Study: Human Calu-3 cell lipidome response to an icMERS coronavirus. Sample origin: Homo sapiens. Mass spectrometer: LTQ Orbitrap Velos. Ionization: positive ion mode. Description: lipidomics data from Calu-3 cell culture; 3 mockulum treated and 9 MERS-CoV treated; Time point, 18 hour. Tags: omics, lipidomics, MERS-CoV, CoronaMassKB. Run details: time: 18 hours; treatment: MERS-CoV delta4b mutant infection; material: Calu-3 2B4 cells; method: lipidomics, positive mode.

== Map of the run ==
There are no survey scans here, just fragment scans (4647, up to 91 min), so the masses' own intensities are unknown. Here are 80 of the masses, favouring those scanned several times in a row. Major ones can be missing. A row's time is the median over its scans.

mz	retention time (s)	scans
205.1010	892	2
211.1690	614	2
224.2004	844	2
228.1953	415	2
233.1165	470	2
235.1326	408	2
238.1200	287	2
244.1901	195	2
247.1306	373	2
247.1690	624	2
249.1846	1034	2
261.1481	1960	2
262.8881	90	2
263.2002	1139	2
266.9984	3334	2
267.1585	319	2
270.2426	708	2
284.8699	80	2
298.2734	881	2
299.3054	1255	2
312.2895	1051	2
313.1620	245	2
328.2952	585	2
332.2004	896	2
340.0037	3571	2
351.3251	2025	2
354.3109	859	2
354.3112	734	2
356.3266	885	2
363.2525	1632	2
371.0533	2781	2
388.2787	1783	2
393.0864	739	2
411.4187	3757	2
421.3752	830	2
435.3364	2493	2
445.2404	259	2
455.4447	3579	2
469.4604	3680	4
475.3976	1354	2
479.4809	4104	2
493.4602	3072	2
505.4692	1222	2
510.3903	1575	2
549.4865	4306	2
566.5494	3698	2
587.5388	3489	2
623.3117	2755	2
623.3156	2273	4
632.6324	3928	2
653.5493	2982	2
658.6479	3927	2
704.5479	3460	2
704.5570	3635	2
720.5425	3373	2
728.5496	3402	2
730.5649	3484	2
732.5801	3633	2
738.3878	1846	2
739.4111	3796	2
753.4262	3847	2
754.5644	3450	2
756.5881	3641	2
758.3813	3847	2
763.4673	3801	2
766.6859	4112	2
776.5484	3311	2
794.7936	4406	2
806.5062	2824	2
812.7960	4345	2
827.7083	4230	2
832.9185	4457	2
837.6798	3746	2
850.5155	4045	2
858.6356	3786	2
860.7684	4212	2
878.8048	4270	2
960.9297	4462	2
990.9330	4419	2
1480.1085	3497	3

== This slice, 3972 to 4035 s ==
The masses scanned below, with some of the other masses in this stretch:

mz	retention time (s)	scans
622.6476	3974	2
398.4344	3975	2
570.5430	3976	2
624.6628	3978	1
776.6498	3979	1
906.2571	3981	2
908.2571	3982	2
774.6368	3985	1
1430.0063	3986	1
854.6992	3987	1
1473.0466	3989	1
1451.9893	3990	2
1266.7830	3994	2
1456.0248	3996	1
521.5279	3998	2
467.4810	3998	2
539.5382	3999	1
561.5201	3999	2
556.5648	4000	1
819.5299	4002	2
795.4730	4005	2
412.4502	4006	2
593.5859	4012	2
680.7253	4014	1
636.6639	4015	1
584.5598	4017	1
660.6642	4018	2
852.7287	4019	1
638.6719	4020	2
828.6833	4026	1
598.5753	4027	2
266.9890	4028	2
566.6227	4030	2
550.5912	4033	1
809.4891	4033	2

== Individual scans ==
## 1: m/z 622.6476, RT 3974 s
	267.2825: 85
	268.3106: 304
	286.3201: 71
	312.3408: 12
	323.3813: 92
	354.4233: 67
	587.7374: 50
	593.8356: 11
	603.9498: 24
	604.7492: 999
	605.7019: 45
The ion is C41H84NO2+. A better scan would help confirm this. Much of the strong signal is not assigned to this ion.

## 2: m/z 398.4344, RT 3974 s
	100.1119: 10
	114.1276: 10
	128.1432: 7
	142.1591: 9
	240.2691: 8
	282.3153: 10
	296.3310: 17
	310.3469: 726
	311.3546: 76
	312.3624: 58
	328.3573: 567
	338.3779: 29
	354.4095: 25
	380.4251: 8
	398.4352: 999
The ion is C26H56NO+. Estimated probability 0.99.
Fragment ions: m/z 398.4352 precursor | m/z 338.3779 C23H48N+ loss of C3H8O | m/z 328.3573 C21H46NO+ loss of C5H10 | m/z 312.3624 C21H46N+ loss of C5H10O | m/z 310.3469 C21H44N+ loss of C5H12O

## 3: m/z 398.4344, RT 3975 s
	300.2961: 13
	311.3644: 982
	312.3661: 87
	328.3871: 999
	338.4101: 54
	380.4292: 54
The ion is C26H56NO+. A better scan would help confirm this.

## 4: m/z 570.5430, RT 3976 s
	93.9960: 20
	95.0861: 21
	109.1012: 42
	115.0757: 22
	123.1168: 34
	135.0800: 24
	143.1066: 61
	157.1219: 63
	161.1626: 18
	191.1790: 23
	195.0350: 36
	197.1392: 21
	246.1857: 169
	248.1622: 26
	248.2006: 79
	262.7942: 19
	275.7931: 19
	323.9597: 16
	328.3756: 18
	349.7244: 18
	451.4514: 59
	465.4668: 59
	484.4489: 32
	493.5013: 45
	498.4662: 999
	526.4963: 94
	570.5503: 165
Ion formula probably C35H72NO4+.

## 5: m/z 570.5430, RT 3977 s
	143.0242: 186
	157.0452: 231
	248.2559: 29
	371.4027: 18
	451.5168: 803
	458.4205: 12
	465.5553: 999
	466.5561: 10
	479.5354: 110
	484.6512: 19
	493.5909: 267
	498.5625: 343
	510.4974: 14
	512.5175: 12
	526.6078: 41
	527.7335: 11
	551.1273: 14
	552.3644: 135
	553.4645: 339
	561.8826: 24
Ion formula probably C35H72NO4+. A better scan would help confirm this. Much of the strong signal is not assigned to this ion.

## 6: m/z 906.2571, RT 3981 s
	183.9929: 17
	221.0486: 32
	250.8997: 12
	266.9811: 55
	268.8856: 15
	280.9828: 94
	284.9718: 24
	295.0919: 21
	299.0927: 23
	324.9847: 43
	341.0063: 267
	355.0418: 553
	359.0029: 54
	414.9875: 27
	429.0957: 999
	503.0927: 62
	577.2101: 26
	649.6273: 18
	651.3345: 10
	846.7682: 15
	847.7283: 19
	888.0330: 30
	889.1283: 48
Reads as siloxane background ion. A better scan would help confirm this. Estimated probability 0.93.

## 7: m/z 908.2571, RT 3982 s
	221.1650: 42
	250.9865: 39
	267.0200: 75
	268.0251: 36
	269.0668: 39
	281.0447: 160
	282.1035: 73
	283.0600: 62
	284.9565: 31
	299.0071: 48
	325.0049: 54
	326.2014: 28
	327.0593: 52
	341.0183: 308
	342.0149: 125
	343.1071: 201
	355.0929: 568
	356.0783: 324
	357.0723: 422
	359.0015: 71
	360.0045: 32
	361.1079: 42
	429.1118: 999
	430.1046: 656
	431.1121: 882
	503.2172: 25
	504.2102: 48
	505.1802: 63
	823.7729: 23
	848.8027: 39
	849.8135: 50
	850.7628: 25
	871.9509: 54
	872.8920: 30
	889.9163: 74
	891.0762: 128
Reads as siloxane background ion. A better scan would help confirm this. Estimated probability 0.93.

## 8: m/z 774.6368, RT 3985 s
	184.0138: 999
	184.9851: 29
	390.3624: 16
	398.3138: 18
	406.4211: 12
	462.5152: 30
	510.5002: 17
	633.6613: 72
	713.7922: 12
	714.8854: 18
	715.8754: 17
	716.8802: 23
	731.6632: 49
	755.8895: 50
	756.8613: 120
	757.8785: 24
Ion formula probably C44H89NO7P+. A better scan would help confirm this. Estimated probability 0.70.

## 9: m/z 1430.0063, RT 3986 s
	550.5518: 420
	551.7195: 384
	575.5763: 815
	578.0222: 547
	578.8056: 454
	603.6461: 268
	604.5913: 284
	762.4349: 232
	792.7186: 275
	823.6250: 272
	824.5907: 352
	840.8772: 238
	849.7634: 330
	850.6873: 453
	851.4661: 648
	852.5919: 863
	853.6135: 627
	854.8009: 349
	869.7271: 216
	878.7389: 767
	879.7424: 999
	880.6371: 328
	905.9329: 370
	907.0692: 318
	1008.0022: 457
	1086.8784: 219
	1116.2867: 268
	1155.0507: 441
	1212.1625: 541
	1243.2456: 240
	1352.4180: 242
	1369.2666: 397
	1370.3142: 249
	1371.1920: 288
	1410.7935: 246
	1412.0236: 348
Ion formula probably C79H147O17P2+. This ion alone may not settle the call. Much of the strong signal is not assigned to this ion.

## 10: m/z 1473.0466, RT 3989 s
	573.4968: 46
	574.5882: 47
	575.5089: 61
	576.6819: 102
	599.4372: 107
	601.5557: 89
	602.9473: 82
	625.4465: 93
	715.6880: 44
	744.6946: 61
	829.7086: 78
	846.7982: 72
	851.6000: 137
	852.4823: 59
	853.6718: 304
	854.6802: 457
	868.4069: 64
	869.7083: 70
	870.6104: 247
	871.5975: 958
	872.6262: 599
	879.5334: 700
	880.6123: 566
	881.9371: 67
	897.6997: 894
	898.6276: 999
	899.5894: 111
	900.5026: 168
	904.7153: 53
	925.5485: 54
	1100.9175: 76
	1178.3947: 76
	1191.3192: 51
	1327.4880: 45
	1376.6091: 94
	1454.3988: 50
Ion formula probably C81H150NO17P2+. The selected precursor is its M+2 isotope peak.

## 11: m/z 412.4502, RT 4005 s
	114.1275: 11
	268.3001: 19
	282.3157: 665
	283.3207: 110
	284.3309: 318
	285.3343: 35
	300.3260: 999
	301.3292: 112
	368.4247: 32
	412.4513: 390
C27H58NO+; most likely C27H58NO as [M]+. No structure assigned. Estimated probability 0.92. Likely class: Organonitrogen compounds.
Fragment ions: m/z 412.4513 precursor | m/z 300.3260 C19H42NO+ | m/z 284.3309 C19H42N+ | m/z 282.3157 C19H40N+

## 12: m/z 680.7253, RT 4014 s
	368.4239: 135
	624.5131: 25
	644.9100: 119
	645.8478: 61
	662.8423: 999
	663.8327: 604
Reads as inorganic or metal-containing ion. Estimated probability 0.80.

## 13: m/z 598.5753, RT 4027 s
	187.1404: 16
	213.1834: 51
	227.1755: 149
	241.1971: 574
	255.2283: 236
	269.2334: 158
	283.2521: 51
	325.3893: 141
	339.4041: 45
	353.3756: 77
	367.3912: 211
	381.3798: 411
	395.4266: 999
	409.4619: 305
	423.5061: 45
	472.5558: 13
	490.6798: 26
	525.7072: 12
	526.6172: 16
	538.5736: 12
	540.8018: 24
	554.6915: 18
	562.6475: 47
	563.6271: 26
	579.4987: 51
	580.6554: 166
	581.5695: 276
The ion is C37H76NO4+. A better scan would help confirm this.

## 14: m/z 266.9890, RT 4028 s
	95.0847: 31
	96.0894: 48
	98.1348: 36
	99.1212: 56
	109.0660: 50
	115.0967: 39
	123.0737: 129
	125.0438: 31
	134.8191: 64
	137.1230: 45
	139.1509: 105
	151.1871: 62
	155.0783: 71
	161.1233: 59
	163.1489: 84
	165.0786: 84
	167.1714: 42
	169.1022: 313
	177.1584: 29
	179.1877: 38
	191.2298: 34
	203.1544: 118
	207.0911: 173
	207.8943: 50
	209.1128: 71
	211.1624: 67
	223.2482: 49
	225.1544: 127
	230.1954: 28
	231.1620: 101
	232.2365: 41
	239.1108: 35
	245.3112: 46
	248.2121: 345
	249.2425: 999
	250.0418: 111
Reads as inorganic or metal-containing ion. A better scan would help confirm this. Estimated probability 0.78.

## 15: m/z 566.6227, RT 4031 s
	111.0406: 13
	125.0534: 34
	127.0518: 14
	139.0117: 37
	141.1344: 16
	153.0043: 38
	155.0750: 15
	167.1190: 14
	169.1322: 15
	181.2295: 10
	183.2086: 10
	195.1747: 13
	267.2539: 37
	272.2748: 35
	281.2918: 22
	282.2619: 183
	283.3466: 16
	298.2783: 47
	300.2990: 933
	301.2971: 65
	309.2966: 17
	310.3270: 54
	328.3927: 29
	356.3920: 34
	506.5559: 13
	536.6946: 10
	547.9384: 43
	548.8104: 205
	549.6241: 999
Ion formula probably C38H80NO+. A better scan would help confirm this.

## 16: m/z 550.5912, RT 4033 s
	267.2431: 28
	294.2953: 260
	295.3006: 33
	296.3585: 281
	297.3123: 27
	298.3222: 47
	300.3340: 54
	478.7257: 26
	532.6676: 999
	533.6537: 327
The ion is C37H76NO+. A better scan would help confirm this.

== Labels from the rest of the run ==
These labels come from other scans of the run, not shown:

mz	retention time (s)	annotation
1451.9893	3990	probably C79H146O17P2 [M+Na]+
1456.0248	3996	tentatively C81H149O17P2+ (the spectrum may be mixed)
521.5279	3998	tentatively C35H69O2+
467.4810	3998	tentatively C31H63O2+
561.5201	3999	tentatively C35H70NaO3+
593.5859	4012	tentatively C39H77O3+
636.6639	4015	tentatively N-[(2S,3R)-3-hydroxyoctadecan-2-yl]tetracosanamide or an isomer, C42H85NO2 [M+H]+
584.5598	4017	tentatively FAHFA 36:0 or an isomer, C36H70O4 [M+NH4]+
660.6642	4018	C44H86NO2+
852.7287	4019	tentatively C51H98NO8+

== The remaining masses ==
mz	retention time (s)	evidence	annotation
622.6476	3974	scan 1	probably C41H84NO2+ (the spectrum may be mixed)
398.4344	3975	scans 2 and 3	C26H56NO+
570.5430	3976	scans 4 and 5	tentatively C35H72NO4+
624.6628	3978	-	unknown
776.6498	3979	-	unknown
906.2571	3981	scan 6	probably a siloxane background ion
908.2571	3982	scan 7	probably a siloxane background ion
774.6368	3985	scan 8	tentatively C44H89NO7P+
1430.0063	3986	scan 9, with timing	probably [M+H]+ of the molecule that gives 1451.9893 (C79H146O17P2)
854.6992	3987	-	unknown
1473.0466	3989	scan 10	perhaps an isotope peak of C81H150NO17P2+
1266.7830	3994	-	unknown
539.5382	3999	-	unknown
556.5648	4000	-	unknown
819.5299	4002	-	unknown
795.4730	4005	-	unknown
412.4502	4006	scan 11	probably C27H58NO [M]+
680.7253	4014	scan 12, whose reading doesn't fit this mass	unknown
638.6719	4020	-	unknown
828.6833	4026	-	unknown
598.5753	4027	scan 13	probably C37H76NO4+
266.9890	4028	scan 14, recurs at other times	probably an inorganic or metal-containing ion (perhaps background, or a peak's tail)
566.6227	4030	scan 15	tentatively C38H80NO+
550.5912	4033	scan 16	probably C37H76NO+
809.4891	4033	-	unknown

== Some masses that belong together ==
- At 3990 s, 2 masses probably come from one molecule, C79H146O17P2: 1451.9893 [M+Na]+ and 1430.0063 [M+H]+.